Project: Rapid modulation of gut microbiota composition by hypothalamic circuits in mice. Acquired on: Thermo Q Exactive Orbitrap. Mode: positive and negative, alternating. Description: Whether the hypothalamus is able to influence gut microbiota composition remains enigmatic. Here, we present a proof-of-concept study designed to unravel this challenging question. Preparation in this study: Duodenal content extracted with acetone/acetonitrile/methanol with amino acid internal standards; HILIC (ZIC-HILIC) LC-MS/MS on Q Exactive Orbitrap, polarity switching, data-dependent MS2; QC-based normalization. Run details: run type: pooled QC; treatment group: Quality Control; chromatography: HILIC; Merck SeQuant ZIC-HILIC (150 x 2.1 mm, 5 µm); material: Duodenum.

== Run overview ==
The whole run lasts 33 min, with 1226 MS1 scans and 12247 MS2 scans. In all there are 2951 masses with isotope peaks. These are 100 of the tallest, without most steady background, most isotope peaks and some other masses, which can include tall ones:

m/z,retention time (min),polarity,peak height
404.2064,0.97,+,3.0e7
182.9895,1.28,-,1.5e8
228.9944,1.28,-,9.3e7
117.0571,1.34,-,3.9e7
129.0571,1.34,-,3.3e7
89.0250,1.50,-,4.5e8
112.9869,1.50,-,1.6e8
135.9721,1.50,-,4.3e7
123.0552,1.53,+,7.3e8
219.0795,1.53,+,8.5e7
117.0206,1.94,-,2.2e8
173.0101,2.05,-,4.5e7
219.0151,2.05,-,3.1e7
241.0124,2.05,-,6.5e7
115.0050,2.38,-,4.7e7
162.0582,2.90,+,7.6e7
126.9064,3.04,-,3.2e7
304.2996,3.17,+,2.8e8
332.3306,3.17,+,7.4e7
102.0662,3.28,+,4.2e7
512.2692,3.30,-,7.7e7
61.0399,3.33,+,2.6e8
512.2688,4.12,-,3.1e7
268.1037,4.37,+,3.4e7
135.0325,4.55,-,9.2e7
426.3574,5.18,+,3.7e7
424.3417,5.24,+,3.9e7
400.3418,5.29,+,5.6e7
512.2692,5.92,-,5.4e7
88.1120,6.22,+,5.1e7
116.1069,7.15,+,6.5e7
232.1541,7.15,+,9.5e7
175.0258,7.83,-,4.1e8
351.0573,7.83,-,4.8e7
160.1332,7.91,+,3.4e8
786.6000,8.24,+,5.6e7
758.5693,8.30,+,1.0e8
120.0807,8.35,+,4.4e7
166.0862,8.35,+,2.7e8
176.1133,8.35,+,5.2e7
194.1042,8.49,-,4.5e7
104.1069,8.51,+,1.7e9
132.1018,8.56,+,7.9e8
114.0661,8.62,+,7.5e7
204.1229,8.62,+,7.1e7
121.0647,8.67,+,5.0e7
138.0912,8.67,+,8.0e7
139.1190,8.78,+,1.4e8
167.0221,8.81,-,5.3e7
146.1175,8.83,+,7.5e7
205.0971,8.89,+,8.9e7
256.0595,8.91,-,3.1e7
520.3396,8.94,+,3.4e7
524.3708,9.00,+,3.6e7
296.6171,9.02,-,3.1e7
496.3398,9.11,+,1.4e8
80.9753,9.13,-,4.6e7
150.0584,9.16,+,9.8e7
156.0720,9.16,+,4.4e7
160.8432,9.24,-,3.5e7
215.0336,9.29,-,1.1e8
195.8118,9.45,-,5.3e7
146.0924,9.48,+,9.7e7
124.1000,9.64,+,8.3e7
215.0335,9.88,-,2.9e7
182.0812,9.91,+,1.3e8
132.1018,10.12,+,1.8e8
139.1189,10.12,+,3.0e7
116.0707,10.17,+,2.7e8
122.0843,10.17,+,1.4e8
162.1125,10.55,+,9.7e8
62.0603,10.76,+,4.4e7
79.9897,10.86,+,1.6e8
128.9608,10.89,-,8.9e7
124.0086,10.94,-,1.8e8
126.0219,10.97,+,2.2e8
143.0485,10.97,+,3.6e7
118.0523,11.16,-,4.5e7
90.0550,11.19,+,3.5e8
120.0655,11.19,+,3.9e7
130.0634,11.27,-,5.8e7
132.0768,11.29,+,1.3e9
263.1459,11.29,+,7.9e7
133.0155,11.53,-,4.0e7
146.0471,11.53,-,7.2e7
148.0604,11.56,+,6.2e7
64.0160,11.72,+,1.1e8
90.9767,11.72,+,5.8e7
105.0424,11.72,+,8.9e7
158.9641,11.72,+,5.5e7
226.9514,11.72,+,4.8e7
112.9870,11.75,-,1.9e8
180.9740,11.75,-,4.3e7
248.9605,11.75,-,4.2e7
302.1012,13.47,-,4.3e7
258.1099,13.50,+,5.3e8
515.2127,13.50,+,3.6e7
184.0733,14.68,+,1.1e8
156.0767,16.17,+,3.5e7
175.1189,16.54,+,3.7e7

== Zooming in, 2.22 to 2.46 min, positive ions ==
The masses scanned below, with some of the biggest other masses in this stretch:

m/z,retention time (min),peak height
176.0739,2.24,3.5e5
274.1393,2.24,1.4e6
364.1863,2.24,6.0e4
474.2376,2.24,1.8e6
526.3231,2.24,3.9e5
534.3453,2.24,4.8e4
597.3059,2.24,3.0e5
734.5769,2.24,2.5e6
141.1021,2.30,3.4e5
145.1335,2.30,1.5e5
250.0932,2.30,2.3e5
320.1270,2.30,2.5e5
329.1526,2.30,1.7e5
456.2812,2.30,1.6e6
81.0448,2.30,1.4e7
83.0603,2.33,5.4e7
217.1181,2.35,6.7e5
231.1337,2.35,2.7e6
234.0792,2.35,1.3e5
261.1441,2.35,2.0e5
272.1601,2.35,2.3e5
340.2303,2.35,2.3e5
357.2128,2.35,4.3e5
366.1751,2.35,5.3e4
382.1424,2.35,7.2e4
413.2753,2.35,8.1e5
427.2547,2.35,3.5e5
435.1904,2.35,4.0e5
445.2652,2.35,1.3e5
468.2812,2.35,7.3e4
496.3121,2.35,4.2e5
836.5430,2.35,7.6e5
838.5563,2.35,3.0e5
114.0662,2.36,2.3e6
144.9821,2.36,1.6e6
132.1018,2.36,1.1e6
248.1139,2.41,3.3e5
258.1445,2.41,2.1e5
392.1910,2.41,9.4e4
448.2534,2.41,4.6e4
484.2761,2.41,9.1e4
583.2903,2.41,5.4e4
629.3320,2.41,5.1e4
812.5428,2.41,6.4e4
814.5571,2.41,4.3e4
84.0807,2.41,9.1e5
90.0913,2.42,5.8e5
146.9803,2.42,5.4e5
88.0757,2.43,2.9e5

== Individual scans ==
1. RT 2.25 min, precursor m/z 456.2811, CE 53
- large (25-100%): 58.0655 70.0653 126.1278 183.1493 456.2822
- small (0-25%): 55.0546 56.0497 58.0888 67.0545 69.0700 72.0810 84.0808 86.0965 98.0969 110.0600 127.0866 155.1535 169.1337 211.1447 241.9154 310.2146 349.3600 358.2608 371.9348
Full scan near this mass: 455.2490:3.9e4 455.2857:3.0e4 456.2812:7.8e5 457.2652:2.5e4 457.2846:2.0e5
Best ion formula, uncertain: C21H38N5O6+. The call may need more than this one scan. Estimated probability 0.77.
Peak formulas, by exact mass:
- m/z 55.0546 C4H7+
- m/z 56.0497 C3H6N+
- m/z 58.0655 C3H8N+
- m/z 67.0545 C5H7+
- m/z 69.0700 C5H9+
- m/z 70.0653 C4H8N+
- m/z 72.0810 C4H10N+
- m/z 84.0808 C5H10N+
- m/z 86.0965 C5H12N+
- m/z 98.0969 C6H12N+
- m/z 110.0600 C6H8NO+
- m/z 126.1278 C8H16N+
- m/z 127.0866 C6H11N2O+
- m/z 155.1535 C9H19N2+
- m/z 169.1337 C9H17N2O+
- m/z 183.1493 C10H19N2O+
- m/z 211.1447 C11H19N2O2+
- m/z 358.2608 C20H32N5O+
- m/z 456.2822 precursor

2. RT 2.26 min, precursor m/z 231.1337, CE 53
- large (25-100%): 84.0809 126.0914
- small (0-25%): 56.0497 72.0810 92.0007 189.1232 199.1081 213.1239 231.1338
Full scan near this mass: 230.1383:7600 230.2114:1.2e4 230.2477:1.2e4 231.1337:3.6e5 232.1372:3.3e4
[M+H]+ of C10H18N2O4, probably N,N'-Diacetyl-lysine, CC(=O)NCCCCC(NC(C)=O)C(=O)O. Estimated probability 0.78. Class: Carboxylic acids and derivatives.
Ranked candidates for C10H18N2O4 [M+H]+:
- N,N'-Diacetyl-lysine, CC(=O)NCCCCC(NC(C)=O)C(=O)O, p=0.78
- not listed, p=0.22
Peak formulas, by exact mass:
- m/z 56.0497 C3H6N+ (loss of C7H13NO4)
- m/z 84.0809 C5H10N+ (loss of C5H9NO4)
- m/z 126.0914 C7H12NO+ (loss of C3H7NO3)
- m/z 231.1338 precursor

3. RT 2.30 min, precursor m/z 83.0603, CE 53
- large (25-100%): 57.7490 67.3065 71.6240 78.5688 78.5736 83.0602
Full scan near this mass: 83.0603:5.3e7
The ion is C4H7N2+. This scan alone may not settle the call. Much of the strong signal is not assigned to this ion.

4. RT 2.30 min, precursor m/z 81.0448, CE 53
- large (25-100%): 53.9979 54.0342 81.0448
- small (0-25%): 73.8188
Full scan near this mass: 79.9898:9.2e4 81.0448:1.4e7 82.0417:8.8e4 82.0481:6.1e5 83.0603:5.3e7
Likely formula C4H4N2 ([M+H]+, ion C4H5N2+). Estimated probability 0.88.
Ranked candidates for C4H4N2 [M+H]+:
- Pyrimidine, c1cncnc1, p=0.29
- Pyridazine, c1ccnnc1, p=0.07
- Pyrazine, c1cnccn1, p=0.07
- not listed, p=0.57
Peak formulas, by exact mass:
- m/z 54.0342 C3H4N+ (loss of HCN)
- m/z 81.0448 precursor

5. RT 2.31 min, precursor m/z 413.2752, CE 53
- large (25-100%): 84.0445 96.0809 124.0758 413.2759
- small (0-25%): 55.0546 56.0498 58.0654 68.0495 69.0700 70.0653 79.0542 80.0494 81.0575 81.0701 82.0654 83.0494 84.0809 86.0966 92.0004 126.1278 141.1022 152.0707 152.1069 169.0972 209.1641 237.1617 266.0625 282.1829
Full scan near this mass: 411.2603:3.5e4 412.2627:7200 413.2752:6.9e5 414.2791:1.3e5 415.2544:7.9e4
Small ions: 169.0972 C8H13N2O2+, 152.0707 C8H10NO2+, 141.1022 C7H13N2O+, 126.1278 C8H16N+, 124.0758 C7H10NO+, 96.0809 C6H10N+, 86.0966 C5H12N+, 84.0445 C4H6NO+, 82.0654 C5H8N+, 81.0701 C6H9+, 80.0494 C5H6N+, 79.0542 C6H7+, 69.0700 C5H9+, 58.0654 C3H8N+, 56.0498 C3H6N+, 55.0546 C4H7+. Candidate ion formulas, none certain: C20H37N4O5+, score 0.50. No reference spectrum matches.

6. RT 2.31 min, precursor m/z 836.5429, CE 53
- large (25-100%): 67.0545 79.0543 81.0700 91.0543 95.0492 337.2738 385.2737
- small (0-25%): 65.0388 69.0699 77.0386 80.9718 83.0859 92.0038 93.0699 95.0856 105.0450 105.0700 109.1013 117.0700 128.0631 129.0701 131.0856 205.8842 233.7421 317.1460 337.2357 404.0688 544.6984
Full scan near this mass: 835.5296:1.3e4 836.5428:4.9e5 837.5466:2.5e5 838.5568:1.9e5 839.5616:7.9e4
Best ion formula, uncertain: C46H79NO10P+.
Peak formulas, by exact mass:
- m/z 65.0388 C5H5+
- m/z 67.0545 C5H7+
- m/z 69.0699 C5H9+
- m/z 77.0386 C6H5+
- m/z 79.0543 C6H7+
- m/z 81.0700 C6H9+
- m/z 83.0859 C6H11+
- m/z 91.0543 C7H7+
- m/z 93.0699 C7H9+
- m/z 95.0492 C6H7O+
- m/z 95.0856 C7H11+
- m/z 105.0700 C8H9+
- m/z 109.1013 C8H13+
- m/z 117.0700 C9H9+
- m/z 129.0701 C10H9+
- m/z 131.0856 C10H11+
- m/z 337.2738 C21H37O3+
- m/z 385.2737 C25H37O3+

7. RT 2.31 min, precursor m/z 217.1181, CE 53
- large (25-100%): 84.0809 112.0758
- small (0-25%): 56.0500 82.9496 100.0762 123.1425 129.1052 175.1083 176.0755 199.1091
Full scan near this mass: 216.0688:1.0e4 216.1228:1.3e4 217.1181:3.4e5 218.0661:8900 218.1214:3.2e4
Likely formula C9H16N2O4 ([M+H]+, ion C9H17N2O4+). Estimated probability 0.98. Class: Carboxylic acids and derivatives.
Ranked candidates for C9H16N2O4 [M+H]+:
- 2-acetamido-6-formamidohexanoic acid, CC(=O)NC(CCCCNC=O)C(=O)O (in silico), p=0.15
- 2,5-Bis(acetylamino)pentanoic acid, CC(=O)NCCCC(NC(C)=O)C(=O)O, p=0.03
- 6-acetamido-2-formamidohexanoic acid, CC(=O)NCCCCC(NC=O)C(=O)O, p=0.03
- not listed, p=0.79
Peak formulas, by exact mass:
- m/z 56.0500 C3H6N+ (loss of C6H11NO4)
- m/z 84.0809 C5H10N+ (loss of C4H7NO4)
- m/z 100.0762 C5H10NO+ (loss of C4H7NO3)
- m/z 112.0758 C6H10NO+ (loss of C3H7NO3)
- m/z 175.1083 C7H15N2O3+ (loss of C2H2O)

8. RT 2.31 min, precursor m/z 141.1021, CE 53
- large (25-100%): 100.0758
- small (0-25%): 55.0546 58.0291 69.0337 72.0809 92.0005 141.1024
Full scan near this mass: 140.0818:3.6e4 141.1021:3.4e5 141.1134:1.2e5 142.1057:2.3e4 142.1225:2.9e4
The ion is C7H13N2O+. Estimated probability 0.99.
Peak formulas, by exact mass:
- m/z 58.0291 C2H4NO+ (loss of C5H9N)
- m/z 69.0337 C4H5O+ (loss of C3H8N2)
- m/z 72.0809 C4H10N+ (loss of C3H3NO)
- m/z 100.0758 C5H10NO+ (loss of C2H3N)
- m/z 141.1024 precursor

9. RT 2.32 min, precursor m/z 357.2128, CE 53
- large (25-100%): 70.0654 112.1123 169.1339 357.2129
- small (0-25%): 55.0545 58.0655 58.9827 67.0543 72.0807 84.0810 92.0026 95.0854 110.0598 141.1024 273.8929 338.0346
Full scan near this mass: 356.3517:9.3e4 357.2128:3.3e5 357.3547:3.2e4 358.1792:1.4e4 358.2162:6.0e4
Candidate ion formulas, none certain: C16H29N4O5+, score 0.76. If right, neutral C16H28N4O5, [M+H]+. Under C16H29N4O5+: fragment formulas: 169.1339 C9H17N2O+, 141.1024 C7H13N2O+, 112.1123 C7H14N+, 110.0598 C6H8NO+, 95.0854 C7H11+, 84.0810 C5H10N+, 72.0807 C4H10N+, 70.0654 C4H8N+, 67.0543 C5H7+, 58.0655 C3H8N+, 55.0545 C4H7+. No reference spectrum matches.

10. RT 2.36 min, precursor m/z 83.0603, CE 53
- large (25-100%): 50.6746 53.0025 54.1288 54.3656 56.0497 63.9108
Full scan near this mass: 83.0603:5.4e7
Likely formula C4H6N2 ([M+H]+, ion C4H7N2+). Much of the strong signal is not assigned to this ion.

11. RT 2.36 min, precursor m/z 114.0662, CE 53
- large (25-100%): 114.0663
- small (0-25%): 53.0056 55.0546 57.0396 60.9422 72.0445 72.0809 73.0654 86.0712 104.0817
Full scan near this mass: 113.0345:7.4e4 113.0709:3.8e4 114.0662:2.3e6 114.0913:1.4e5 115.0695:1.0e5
[M+H]+ of C4H7N3O; a weak lead is Creatinine, CN1CC(=O)NC1=N or something close to it.

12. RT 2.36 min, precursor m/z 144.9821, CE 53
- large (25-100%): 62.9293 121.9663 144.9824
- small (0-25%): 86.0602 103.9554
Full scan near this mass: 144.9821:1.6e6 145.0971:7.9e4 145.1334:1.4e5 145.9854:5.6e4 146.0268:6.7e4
Reads as inorganic or metal-containing ion. Estimated probability 0.80.

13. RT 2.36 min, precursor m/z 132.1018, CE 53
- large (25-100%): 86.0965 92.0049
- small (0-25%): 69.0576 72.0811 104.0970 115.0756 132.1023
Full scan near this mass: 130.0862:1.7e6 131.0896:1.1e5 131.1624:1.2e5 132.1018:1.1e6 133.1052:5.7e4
Likely formula C6H13NO2 ([M+H]+, ion C6H14NO2+). Estimated probability 0.95.
Ranked candidates for C6H13NO2 [M+H]+:
- Leucine, CC(C)CC(N)C(=O)O, p=0.18
- Isoleucine, CCC(C)C(N)C(=O)O, p=0.05
- not listed, p=0.77
Peak formulas, by exact mass:
- m/z 72.0811 C4H10N+ (loss of C2H4O2)
- m/z 86.0965 C5H12N+ (loss of CH2O2)
- m/z 115.0756 C6H11O2+ (loss of NH3)
- m/z 132.1023 precursor

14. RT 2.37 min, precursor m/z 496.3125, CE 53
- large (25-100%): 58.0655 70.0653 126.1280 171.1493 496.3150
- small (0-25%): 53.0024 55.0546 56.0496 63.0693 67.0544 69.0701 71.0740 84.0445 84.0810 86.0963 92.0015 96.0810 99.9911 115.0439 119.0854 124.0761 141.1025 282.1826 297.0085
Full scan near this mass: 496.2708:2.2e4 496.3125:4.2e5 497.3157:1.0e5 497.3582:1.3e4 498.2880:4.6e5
Small ions: 171.1493 C9H19N2O+, 141.1025 C7H13N2O+, 126.1280 C8H16N+, 124.0761 C7H10NO+, 119.0854 C9H11+, 96.0810 C6H10N+, 86.0963 C5H12N+, 84.0810 C5H10N+, 84.0445 C4H6NO+, 70.0653 C4H8N+, 69.0701 C5H9+, 67.0544 C5H7+, 58.0655 C3H8N+, 56.0496 C3H6N+, 55.0546 C4H7+. Candidate ion formulas, none certain: C24H42N5O6+, score 0.30. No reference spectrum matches.

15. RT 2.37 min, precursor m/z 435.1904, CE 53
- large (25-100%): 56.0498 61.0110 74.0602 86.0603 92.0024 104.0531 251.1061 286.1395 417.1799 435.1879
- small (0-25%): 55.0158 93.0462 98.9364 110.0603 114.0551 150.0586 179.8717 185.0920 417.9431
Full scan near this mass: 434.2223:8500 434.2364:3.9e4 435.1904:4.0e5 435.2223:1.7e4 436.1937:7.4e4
Likely formula C17H30N4O7S ([M+H]+, ion C17H31N4O7S+). Estimated probability 0.85. Class: Carboxylic acids and derivatives.
Peak formulas, by exact mass:
- m/z 56.0498 C3H6N+
- m/z 61.0110 C2H5S+
- m/z 74.0602 C3H8NO+
- m/z 86.0603 C4H8NO+
- m/z 104.0531 C4H10NS+
- m/z 110.0603 C6H8NO+
- m/z 114.0551 C5H8NO2+
- m/z 150.0586 C5H12NO2S+
- m/z 185.0920 C8H13N2O3+
- m/z 251.1061 C9H19N2O4S+ (loss of C8H12N2O3)
- m/z 286.1395 C12H20N3O5+ (loss of C5H11NO2S)
- m/z 417.1799 C17H29N4O6S+ (loss of H2O)
- m/z 435.1879 precursor

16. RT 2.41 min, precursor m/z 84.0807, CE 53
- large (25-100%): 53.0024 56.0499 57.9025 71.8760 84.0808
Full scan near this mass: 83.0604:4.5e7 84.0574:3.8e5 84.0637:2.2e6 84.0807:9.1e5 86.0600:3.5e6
Likely formula C5H9N ([M+H]+, ion C5H10N+). The spectrum may be mixed.

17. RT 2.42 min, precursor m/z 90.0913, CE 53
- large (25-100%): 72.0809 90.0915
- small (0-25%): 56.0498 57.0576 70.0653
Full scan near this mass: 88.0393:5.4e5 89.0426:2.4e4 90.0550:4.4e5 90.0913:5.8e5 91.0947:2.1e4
[M+H]+ of C4H11NO, probably Dimethylethanolamine, CN(C)CCO. Estimated probability 0.77.
Ranked candidates for C4H11NO [M+H]+:
- Dimethylethanolamine, CN(C)CCO, p=0.77
- not listed, p=0.23
Peak formulas, by exact mass:
- m/z 72.0809 C4H10N+ (loss of H2O)
- m/z 90.0915 precursor

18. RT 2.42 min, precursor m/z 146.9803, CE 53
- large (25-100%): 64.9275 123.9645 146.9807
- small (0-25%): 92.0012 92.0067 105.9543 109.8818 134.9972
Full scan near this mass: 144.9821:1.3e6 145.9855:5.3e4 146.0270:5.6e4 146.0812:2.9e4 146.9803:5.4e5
Reads as inorganic or metal-containing ion. Estimated probability 0.80.

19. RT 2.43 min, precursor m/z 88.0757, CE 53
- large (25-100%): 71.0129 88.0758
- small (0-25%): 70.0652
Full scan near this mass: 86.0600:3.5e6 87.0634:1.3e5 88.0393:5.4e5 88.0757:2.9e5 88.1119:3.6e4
Likely formula C4H9NO ([M+H]+, ion C4H10NO+). The spectrum may be mixed.

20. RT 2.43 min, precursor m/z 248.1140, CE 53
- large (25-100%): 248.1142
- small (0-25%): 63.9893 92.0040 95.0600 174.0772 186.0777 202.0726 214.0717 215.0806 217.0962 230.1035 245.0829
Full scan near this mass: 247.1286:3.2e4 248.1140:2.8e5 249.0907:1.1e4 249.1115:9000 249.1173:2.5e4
Best ion formula, uncertain: C11H14N5O2+. Estimated probability 0.57.
Ranked candidates for C11H13N5O2 [M+H]+:
- CC(CO)c1cn2c3nc[nH]c3c(=O)n(C)c2n1 (in silico), p=0.15
- not listed, p=0.85
Peak formulas, by exact mass:
- m/z 95.0600 C5H7N2+ (loss of C6H7N3O2)
- m/z 174.0772 C8H8N5+ (loss of C3H6O2)
- m/z 186.0777 C9H8N5+ (loss of C2H6O2)
- m/z 202.0726 C9H8N5O+ (loss of C2H6O)
- m/z 214.0717 C10H8N5O+
- m/z 215.0806 C10H9N5O+•
- m/z 217.0962 C10H11N5O+•
- m/z 230.1035 C11H12N5O+ (loss of H2O)
- m/z 248.1142 precursor

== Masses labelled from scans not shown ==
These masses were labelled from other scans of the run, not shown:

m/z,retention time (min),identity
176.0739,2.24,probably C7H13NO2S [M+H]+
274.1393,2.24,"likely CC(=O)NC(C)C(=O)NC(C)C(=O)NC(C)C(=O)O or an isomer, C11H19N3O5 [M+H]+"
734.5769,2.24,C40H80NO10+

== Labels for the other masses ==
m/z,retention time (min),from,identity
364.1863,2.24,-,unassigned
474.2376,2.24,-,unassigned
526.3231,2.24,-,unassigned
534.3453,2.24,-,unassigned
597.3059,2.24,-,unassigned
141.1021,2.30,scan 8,C7H13N2O+
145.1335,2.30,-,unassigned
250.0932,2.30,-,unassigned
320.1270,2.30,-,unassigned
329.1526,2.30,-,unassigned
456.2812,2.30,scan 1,tentatively C21H38N5O6+
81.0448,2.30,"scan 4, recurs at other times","probably C4H4N2 [M+H]+ (perhaps background, or a peak's tail)"
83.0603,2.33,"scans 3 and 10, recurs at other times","probably C4H6N2 [M+H]+ (the spectrum may be mixed) (perhaps background, or a peak's tail)"
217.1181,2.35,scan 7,probably C9H16N2O4 [M+H]+
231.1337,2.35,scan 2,"likely N,N'-Diacetyl-lysine, C10H18N2O4 [M+H]+"
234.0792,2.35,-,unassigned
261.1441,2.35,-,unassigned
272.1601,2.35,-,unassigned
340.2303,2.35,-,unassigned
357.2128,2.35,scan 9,unassigned
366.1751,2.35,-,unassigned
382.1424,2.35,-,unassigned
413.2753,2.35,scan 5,unassigned
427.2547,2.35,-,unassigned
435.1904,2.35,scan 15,probably C17H30N4O7S [M+H]+
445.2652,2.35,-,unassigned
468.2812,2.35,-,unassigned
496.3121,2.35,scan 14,unassigned
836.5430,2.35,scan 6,tentatively C46H79NO10P+
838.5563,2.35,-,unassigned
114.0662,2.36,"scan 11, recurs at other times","tentatively Creatinine or an isomer, C4H7N3O [M+H]+ (perhaps background, or a peak's tail)"
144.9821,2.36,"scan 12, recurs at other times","probably an inorganic or metal-containing ion (perhaps background, or a peak's tail)"
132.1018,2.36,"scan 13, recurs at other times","probably C6H13NO2 [M+H]+ (perhaps background, or a peak's tail)"
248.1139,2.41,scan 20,tentatively C11H14N5O2+
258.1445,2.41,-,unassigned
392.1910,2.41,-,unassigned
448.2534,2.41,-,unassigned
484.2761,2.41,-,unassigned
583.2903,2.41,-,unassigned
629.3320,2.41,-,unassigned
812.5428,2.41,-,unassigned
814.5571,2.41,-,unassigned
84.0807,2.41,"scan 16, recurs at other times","probably C5H9N [M+H]+ (the spectrum may be mixed) (perhaps background, or a peak's tail)"
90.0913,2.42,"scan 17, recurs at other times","likely Dimethylethanolamine, C4H11NO [M+H]+ (perhaps background, or a peak's tail)"
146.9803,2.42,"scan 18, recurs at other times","probably an inorganic or metal-containing ion (perhaps background, or a peak's tail)"
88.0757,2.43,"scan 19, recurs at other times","probably C4H9NO [M+H]+ (the spectrum may be mixed) (perhaps background, or a peak's tail)"